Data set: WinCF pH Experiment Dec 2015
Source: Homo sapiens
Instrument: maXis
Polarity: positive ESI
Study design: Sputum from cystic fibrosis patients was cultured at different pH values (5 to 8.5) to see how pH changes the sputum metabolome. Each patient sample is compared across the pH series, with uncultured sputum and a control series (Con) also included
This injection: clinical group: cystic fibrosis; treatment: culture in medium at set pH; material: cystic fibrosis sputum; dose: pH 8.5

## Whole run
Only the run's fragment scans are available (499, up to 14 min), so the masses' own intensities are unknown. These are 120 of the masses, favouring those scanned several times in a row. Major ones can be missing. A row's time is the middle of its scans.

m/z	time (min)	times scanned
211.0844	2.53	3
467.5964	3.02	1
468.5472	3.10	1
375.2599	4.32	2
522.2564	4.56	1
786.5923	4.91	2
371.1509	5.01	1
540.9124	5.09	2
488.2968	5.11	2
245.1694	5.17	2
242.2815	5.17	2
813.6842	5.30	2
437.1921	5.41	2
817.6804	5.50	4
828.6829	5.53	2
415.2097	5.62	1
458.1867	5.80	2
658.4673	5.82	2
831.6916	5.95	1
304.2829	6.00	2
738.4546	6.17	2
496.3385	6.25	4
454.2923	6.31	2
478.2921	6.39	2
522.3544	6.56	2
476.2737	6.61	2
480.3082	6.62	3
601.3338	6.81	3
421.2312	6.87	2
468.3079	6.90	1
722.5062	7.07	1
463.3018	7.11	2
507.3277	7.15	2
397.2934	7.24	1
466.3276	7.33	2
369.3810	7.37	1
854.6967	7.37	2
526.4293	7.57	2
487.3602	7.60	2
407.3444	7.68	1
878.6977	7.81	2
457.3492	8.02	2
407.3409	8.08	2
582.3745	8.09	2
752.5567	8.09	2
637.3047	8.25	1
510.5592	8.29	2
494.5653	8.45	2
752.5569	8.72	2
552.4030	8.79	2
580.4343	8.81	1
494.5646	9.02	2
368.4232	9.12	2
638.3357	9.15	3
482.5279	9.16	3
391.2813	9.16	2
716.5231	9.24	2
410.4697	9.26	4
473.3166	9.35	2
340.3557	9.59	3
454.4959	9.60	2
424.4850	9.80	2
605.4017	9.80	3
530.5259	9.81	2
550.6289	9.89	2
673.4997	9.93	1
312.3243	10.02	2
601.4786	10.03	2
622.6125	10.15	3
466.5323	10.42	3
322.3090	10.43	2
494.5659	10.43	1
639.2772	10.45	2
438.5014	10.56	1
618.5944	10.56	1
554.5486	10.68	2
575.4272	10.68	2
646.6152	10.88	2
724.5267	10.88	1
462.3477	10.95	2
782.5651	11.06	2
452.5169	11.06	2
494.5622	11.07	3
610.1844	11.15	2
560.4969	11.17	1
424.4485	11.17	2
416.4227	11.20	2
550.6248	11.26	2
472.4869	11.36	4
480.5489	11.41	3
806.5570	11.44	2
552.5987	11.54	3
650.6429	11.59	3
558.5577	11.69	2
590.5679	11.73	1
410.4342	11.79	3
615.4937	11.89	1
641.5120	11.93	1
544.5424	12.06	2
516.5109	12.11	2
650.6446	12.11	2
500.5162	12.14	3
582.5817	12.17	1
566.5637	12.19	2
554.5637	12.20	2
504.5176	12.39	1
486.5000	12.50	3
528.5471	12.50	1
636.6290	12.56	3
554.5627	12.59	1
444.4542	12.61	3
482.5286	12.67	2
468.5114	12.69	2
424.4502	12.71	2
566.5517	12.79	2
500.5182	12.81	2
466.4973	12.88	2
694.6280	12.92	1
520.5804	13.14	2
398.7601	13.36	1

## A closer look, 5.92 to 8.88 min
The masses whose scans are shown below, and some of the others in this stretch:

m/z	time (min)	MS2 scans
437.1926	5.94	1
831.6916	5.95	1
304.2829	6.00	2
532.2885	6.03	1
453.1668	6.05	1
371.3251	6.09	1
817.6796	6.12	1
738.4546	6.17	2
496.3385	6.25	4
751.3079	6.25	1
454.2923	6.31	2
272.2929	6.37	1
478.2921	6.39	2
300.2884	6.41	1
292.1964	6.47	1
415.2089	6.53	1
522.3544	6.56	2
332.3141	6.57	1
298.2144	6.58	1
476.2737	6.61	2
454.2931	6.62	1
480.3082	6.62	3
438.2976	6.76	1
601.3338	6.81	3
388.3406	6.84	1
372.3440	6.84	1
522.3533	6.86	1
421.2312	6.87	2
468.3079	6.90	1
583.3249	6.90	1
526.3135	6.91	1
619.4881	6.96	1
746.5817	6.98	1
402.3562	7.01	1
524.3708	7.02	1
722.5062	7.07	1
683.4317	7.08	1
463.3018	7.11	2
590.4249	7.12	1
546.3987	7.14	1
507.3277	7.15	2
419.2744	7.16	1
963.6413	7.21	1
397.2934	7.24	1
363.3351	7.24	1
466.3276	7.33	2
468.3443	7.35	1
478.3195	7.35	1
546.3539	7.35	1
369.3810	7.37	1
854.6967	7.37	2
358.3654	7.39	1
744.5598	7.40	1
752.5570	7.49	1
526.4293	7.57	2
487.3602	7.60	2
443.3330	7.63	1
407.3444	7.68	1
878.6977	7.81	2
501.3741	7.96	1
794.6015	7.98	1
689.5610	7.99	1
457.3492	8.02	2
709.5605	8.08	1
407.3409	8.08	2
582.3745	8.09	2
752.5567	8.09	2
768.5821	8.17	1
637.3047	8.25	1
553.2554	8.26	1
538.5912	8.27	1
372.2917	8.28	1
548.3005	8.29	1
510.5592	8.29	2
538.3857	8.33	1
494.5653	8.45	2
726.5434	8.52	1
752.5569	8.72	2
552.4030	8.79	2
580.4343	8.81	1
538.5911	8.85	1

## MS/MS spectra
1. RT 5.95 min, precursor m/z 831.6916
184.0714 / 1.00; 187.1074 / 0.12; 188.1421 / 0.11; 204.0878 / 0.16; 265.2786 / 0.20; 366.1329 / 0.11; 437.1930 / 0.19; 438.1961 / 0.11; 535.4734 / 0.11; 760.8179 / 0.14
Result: A weak lead: SM 42:0;O4, C47H97N2O8P, [M+H-H2O]+. Confidence 0.58.
Peak formulas, by exact mass: 184.0714: C5H15NO4P+; 187.1074: C8H15N2O3+; 188.1421: C13H18N+; 204.0878: C11H12N2O2+•; 535.4734: C34H63O4+

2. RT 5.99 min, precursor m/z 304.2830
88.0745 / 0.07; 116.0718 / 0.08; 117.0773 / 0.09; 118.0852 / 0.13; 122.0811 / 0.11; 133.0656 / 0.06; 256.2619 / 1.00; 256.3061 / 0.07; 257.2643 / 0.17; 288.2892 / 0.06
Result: Tentative composition C17H38NO3+. Confidence 0.82.
Peak formulas, by exact mass: 88.0745: C4H10NO+; 118.0852: C5H12NO2+; 122.0811: C4H12NO3+; 256.2619: C16H34NO+ (loss of CH4O2)

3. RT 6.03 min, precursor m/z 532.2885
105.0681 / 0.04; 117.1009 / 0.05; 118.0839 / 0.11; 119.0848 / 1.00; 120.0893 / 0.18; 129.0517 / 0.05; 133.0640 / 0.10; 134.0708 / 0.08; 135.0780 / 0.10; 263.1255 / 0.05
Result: By mass alone: 119.0848 C9H11+, 117.1009 C5H13N2O+. Formula: undetermined. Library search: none.

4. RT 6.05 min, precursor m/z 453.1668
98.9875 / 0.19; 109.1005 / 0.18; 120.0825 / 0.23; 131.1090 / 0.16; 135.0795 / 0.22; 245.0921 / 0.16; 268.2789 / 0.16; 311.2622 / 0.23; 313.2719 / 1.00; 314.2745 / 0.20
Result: By mass alone: 109.1005 C8H13+. Formula: undetermined. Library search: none.

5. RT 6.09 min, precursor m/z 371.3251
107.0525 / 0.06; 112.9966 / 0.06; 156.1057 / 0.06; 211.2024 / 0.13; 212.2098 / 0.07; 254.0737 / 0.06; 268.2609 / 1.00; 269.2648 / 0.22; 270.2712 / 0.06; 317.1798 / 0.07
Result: Tentative composition C21H43N2O3+. Confidence 0.82.
Peak formulas, by exact mass: 268.2609: C17H34NO+

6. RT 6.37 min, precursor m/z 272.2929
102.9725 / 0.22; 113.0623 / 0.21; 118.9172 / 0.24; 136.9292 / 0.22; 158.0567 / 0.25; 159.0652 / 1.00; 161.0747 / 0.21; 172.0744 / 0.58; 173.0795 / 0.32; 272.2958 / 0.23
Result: Tentative composition C17H38NO+. A better scan would help confirm this. Much of the strong signal is not assigned to this ion.

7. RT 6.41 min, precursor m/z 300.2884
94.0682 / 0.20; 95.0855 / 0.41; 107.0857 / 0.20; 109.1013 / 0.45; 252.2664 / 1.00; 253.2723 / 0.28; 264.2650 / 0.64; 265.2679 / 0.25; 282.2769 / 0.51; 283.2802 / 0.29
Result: Ion formula C18H38NO2+; adduct and structure open.

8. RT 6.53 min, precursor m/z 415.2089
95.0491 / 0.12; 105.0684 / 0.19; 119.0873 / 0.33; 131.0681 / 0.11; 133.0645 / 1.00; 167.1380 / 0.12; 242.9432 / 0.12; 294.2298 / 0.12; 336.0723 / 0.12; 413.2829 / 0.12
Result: C24H31O6+; most likely C24H30O6 as [M+H]+. No structure assigned. Much of the strong signal is not assigned to this ion.

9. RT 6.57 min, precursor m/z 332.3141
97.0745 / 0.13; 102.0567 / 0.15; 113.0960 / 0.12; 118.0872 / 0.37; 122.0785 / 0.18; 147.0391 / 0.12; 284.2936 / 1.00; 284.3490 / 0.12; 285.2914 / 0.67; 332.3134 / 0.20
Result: Ion formula C19H42NO3+; adduct and structure open. Much of the strong signal is not assigned to this ion.

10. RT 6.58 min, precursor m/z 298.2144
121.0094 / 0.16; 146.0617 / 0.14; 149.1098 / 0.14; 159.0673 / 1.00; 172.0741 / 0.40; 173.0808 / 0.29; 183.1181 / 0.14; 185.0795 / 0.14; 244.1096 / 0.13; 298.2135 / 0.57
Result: C20H28NO+; most likely C20H27NO as [M+H]+. No structure assigned.

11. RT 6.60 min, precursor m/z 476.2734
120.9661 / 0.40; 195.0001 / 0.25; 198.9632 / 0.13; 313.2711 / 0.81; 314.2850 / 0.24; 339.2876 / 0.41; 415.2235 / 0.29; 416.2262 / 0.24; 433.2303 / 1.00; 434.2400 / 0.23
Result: Likely the lipid LPE 16:0 (C21H44NO7P, [M+Na]+). Confidence 0.82.
Peak formulas, by exact mass: 313.2711: C19H37O3+; 339.2876: C19H40NaO3+; 433.2303: C19H39NaO7P+ (loss of C2H5N)

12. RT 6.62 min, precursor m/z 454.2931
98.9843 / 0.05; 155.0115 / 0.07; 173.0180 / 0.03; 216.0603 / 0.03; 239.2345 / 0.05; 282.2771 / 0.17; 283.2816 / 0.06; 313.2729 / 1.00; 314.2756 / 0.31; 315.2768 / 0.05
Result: Appears at about the same time as scan 11, and together they fit one molecule, C21H44NO7P, as [M+Na]+ there and [M+H]+ here. Likely the lipid LPE 16:0 (C21H44NO7P, [M+H]+). Confidence 0.82.
Peak formulas, by exact mass: 98.9843: H4O4P+; 239.2345: C16H31O+; 282.2771: C18H36NO+; 313.2729: C19H37O3+

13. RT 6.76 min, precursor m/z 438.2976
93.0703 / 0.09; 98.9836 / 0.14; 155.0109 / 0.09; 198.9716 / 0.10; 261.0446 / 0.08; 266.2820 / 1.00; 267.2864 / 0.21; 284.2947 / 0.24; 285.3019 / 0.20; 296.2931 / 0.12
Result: A weak lead: LPE O-16:1, C21H44NO6P, [M+H]+. A better scan would help confirm this. Confidence 0.52.
Peak formulas, by exact mass: 93.0703: C7H9+; 98.9836: H4O4P+; 155.0109: C3H8O5P+; 266.2820: C18H36N+; 284.2947: C18H38NO+; 296.2931: C19H38NO+

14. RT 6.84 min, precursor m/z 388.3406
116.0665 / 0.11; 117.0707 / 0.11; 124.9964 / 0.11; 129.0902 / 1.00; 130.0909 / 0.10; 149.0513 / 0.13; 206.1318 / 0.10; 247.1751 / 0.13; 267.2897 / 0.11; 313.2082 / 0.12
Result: Tentative composition C22H46NO4+. Confidence 0.60.
Peak formulas, by exact mass: 129.0902: C7H13O2+

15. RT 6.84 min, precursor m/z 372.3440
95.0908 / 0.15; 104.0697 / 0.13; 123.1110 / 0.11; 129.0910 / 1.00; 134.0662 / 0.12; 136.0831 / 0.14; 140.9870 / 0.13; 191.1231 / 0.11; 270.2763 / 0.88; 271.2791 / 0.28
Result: Tentative composition C22H46NO3+. Confidence 0.60.
Peak formulas, by exact mass: 104.0697: C4H10NO2+; 129.0910: C7H13O2+; 270.2763: C17H36NO+

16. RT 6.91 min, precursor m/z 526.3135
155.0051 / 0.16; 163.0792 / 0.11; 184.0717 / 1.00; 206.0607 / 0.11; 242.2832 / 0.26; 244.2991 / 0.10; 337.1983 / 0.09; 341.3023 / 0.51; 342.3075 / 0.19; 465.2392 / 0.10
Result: A weak lead: LPS 18:0, C24H48NO9P, [M+H]+. A better scan would help confirm this. Confidence 0.62.
Peak formulas, by exact mass: 184.0717: C5H15NO4P+; 206.0607: C14H8NO+; 242.2832: C16H36N+; 341.3023: C21H41O3+

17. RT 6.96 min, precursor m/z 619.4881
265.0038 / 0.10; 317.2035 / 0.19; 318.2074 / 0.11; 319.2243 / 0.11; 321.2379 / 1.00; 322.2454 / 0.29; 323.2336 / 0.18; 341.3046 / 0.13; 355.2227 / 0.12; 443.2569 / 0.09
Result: Tentative composition C36H68NaO6+. A better scan would help confirm this. Confidence 0.80.
Peak formulas, by exact mass: 321.2379: C18H34NaO3+; 341.3046: C21H41O3+

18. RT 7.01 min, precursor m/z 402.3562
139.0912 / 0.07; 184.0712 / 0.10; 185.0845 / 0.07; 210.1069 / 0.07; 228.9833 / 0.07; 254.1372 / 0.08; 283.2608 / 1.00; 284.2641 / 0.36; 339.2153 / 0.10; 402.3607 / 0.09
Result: Tentative composition C23H48NO4+. Confidence 0.60.
Peak formulas, by exact mass: 283.2608: C18H35O2+; 402.3607: precursor

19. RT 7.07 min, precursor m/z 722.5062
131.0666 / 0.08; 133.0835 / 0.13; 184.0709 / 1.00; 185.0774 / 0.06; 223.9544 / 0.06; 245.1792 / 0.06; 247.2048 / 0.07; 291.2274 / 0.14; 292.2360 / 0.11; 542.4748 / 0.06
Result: Tentative composition C41H73NO7P+. A better scan would help confirm this.

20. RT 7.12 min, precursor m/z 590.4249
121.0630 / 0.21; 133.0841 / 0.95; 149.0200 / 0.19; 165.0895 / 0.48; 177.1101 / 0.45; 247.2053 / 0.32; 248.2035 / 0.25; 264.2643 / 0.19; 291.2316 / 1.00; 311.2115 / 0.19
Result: Tentative composition C31H60NO9+. A better scan would help confirm this. Much of the strong signal is not assigned to this ion.

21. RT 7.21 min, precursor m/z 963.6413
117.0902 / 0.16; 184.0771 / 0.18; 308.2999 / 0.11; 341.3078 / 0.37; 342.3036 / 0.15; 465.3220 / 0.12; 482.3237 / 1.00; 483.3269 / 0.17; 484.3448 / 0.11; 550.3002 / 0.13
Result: Tentative composition C46H97N2O14P2+. A better scan would help confirm this. Confidence 0.77.
Peak formulas, by exact mass: 117.0902: C6H13O2+

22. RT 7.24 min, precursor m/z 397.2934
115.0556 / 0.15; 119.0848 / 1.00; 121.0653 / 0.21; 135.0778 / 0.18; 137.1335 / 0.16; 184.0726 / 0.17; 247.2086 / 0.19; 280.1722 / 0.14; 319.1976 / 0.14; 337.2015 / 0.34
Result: By mass alone: 121.0653 C8H9O+, 119.0848 C9H11+. Formula: undetermined. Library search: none.

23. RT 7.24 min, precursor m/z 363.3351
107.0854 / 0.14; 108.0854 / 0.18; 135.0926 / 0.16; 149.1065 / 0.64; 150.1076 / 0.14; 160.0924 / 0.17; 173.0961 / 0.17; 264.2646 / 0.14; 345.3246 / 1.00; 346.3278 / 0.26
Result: Tentative composition C23H43N2O+. Much of the strong signal is not assigned to this ion.

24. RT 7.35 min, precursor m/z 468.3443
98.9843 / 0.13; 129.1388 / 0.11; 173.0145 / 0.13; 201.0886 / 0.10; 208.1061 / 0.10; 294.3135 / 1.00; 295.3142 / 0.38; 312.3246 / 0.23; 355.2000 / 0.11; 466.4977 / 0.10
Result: A weak lead: LPE O-18:0, C23H50NO6P, [M+H]+. A better scan would help confirm this. Confidence 0.66.
Peak formulas, by exact mass: 98.9843: H4O4P+; 201.0886: C6H18O5P+; 294.3135: C20H40N+; 312.3246: C20H42NO+

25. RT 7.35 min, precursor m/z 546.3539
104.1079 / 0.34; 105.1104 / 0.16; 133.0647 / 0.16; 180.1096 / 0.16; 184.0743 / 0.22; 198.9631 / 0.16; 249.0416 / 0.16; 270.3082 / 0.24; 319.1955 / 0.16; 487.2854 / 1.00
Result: Tentative composition C26H54NNaO7P+. A better scan would help confirm this.

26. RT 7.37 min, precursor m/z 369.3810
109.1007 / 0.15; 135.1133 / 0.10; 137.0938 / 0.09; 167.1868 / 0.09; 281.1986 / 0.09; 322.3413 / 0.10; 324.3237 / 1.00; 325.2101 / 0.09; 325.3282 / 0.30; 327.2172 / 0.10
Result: Tentative composition C23H49N2O+. Confidence 0.69.
Peak formulas, by exact mass: 109.1007: C8H13+; 324.3237: C21H42NO+ (loss of C2H7N)
Possible structures for C23H48N2O [M+H]+ (probability): Stearamidopropyl dimethylamine, CCCCCCCCCCCCCCCCCC(=O)NCCCN(C)C, p=0.32; N-[3-(dimethylamino)propyl]-16-methylheptadecanamide, CC(C)CCCCCCCCCCCCCCC(=O)NCCCN(C)C, p=0.11; N-[1-(dimethylamino)propan-2-yl]octadecanamide, CCCCCCCCCCCCCCCCCC(=O)NC(C)CN(C)C, p=0.05; none of these, p=0.52

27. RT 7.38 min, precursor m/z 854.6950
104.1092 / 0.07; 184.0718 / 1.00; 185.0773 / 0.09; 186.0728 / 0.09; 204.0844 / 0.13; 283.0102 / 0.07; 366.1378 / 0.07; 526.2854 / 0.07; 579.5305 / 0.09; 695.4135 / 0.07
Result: C50H97NO7P+; most likely C50H96NO7P as [M+H]+. No structure assigned. Confidence 0.75. Likely class: Glycerophospholipids.
Peak formulas, by exact mass: 184.0718: C5H15NO4P+; 579.5305: C37H71O4+

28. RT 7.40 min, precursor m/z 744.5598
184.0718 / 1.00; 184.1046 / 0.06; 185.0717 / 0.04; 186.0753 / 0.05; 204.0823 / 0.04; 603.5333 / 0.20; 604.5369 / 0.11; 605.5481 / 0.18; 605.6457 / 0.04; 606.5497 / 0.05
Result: Tentative composition C40H79N3O7P+. Confidence 0.58.

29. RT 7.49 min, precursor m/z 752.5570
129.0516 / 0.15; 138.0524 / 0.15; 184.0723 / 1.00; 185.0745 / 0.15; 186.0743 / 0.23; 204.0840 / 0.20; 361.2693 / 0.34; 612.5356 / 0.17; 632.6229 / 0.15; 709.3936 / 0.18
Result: Tentative composition C43H79NO7P+. Much of the strong signal is not assigned to this ion.

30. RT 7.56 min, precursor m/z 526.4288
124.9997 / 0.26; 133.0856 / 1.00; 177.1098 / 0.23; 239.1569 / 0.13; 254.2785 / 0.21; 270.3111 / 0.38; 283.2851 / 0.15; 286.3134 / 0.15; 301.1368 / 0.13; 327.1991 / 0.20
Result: Tentative composition C27H60NO8+. Much of the strong signal is not assigned to this ion.

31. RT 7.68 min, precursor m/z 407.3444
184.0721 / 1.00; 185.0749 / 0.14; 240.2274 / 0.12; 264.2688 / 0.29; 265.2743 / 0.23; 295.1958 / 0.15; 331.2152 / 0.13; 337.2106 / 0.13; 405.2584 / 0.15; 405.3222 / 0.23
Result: Formula: undetermined. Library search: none.

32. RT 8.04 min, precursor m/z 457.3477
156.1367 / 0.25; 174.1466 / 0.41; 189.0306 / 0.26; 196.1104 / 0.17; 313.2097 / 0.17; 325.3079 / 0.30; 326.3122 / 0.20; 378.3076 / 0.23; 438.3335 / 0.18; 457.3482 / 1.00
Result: Neutral losses: C5H8O4 to 325.3079. Formula: undetermined. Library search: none.

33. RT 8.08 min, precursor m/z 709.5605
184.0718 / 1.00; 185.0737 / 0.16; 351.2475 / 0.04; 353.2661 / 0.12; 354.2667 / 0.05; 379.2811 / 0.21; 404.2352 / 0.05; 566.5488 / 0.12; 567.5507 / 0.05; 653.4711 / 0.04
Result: Likely the lipid SM 36:3;O2 (C41H79N2O6P, [M+H-H2O]+). Confidence 0.75.
Peak formulas, by exact mass: 184.0718: C5H15NO4P+

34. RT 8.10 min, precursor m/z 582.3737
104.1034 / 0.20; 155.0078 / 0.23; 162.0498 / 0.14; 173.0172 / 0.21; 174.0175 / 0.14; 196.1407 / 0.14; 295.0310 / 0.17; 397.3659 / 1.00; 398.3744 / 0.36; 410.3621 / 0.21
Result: A weak lead: LPS 22:0, C28H56NO9P, [M+H]+.

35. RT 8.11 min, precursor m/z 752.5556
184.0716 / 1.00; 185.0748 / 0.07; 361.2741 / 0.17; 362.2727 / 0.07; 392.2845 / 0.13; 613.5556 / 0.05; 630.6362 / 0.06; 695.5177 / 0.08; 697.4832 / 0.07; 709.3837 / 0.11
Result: Tentative composition C43H79NO7P+. Confidence 0.89. Likely class: Glycerophospholipids.
Peak formulas, by exact mass: 184.0716: C5H15NO4P+; 361.2741: C23H37O3+; 613.5556: C41H73O3+

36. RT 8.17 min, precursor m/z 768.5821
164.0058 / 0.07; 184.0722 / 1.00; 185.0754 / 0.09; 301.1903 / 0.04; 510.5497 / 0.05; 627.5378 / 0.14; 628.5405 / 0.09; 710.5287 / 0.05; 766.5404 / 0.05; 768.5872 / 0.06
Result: Likely the lipid PC O-36:4 (C44H82NO7P, [M+H]+). Confidence 0.75.
Peak formulas, by exact mass: 184.0722: C5H15NO4P+; 301.1903: C16H30O3P+; 628.5405: C37H75NO4P+; 768.5872: precursor

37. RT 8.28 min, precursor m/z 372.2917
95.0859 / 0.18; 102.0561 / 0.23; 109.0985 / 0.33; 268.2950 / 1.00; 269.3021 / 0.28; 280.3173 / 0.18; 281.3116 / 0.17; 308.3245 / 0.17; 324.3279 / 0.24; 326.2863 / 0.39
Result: Tentative composition C21H42NO2S+. A better scan would help confirm this. Much of the strong signal is not assigned to this ion.

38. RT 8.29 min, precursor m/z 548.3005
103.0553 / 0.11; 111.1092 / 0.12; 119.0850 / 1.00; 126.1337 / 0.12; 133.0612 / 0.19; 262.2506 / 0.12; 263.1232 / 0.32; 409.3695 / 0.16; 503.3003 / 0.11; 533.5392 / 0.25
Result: By mass alone: 119.0850 C9H11+. Formula: undetermined. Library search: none.

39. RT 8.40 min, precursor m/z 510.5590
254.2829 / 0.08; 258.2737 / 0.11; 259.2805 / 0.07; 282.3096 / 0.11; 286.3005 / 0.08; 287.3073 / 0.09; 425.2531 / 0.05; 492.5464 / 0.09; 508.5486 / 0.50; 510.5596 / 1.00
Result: Tentative composition C34H72NO+.

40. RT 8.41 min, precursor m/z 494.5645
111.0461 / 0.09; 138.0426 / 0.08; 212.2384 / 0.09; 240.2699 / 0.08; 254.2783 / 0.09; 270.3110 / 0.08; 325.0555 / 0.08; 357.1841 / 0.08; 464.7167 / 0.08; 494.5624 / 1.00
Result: Tentative composition C34H72N+. A better scan would help confirm this.

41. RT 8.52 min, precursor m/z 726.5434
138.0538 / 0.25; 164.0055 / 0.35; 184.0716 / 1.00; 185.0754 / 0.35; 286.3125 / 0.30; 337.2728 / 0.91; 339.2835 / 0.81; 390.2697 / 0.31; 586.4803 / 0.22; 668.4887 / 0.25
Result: Tentative composition C41H77NO7P+. A better scan would help confirm this.

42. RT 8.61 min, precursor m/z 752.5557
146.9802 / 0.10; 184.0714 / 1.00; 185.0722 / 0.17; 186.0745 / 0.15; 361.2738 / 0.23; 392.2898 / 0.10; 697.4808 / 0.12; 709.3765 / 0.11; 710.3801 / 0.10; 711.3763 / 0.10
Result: Tentative composition C43H79NO7P+. Confidence 0.84. Likely class: Glycerophospholipids.
Peak formulas, by exact mass: 184.0714: C5H15NO4P+; 361.2738: C23H37O3+; 392.2898: C20H43NO4P+

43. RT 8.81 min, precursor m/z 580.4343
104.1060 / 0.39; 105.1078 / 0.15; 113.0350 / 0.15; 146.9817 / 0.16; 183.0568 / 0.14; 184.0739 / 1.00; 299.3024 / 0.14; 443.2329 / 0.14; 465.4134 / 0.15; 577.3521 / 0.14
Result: Tentative composition C30H63NO7P+. A better scan would help confirm this.

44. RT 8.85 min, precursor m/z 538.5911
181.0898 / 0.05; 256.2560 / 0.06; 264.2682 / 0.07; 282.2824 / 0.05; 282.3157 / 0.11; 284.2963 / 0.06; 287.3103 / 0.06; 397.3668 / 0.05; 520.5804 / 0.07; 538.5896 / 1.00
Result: Tentative composition C36H76NO+. A better scan would help confirm this.

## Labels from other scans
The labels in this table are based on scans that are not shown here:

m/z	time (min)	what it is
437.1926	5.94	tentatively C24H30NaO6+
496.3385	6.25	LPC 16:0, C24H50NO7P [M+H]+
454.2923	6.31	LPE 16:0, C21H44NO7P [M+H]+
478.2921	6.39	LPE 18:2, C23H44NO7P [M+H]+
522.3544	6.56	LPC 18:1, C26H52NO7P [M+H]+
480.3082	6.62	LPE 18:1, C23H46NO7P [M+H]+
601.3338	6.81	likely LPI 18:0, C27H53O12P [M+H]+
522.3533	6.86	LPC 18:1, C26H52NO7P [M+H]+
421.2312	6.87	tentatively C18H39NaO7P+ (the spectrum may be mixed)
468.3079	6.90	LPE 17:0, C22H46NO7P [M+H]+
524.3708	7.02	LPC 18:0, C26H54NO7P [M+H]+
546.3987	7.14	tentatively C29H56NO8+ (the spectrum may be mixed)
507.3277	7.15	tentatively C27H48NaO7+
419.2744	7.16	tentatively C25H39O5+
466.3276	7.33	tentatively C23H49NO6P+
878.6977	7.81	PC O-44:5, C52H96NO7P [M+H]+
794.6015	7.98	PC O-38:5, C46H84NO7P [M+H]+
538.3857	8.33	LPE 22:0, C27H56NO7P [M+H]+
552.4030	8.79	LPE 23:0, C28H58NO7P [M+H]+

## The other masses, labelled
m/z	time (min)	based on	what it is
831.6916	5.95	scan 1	tentatively SM 42:0;O4, C47H97N2O8P [M+H-H2O]+
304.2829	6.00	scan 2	tentatively C17H38NO3+
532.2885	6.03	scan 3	unassigned
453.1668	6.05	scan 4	unassigned
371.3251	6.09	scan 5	tentatively C21H43N2O3+
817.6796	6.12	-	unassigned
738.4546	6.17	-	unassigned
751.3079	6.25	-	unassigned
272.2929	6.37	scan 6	tentatively C17H38NO+ (the spectrum may be mixed)
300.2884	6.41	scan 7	probably C18H38NO2+
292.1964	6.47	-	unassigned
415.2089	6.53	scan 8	probably C24H30O6 [M+H]+ (the spectrum may be mixed)
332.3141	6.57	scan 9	probably C19H42NO3+ (the spectrum may be mixed)
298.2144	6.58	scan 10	probably C20H27NO [M+H]+
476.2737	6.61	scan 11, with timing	probably [M+Na]+ of the molecule that gives 454.2931 (likely LPE 16:0)
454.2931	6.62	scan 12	likely LPE 16:0, C21H44NO7P [M+H]+
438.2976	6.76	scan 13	tentatively LPE O-16:1, C21H44NO6P [M+H]+
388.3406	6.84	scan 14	tentatively C22H46NO4+
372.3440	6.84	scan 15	tentatively C22H46NO3+
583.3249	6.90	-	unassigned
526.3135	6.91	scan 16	tentatively LPS 18:0, C24H48NO9P [M+H]+
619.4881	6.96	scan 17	tentatively C36H68NaO6+
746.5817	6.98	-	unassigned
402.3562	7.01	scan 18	tentatively C23H48NO4+
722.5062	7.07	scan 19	tentatively C41H73NO7P+
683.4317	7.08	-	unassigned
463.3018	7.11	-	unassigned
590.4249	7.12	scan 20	tentatively C31H60NO9+ (the spectrum may be mixed)
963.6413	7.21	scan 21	tentatively C46H97N2O14P2+
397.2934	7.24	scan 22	unassigned
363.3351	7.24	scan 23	tentatively C23H43N2O+ (the spectrum may be mixed)
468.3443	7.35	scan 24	tentatively LPE O-18:0, C23H50NO6P [M+H]+
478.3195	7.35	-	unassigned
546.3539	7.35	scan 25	tentatively C26H54NNaO7P+
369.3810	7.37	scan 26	tentatively C23H49N2O+
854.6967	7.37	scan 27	probably C50H96NO7P [M+H]+
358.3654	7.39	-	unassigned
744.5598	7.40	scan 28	tentatively C40H79N3O7P+
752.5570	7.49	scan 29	tentatively C43H79NO7P+ (the spectrum may be mixed)
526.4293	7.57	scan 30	tentatively C27H60NO8+ (the spectrum may be mixed)
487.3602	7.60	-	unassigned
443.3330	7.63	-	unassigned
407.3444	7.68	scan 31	unassigned
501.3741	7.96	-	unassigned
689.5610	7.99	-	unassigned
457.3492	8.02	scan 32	unassigned
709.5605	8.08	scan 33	likely SM 36:3;O2, C41H79N2O6P [M+H-H2O]+
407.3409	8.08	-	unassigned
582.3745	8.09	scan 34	tentatively LPS 22:0, C28H56NO9P [M+H]+
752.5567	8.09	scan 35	tentatively C43H79NO7P+
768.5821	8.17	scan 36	likely PC O-36:4, C44H82NO7P [M+H]+
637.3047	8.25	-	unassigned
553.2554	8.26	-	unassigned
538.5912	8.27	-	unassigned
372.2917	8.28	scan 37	tentatively C21H42NO2S+ (the spectrum may be mixed)
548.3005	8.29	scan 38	unassigned
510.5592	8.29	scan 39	tentatively C34H72NO+
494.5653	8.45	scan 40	tentatively C34H72N+
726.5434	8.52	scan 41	tentatively C41H77NO7P+
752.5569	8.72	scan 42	tentatively C43H79NO7P+
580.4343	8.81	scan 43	tentatively C30H63NO7P+
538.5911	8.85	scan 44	tentatively C36H76NO+

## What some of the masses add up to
- At 6.62 min, 2 masses probably come from one molecule, likely LPE 16:0 (C21H44NO7P): 454.2931 [M+H]+ and 476.2737 [M+Na]+.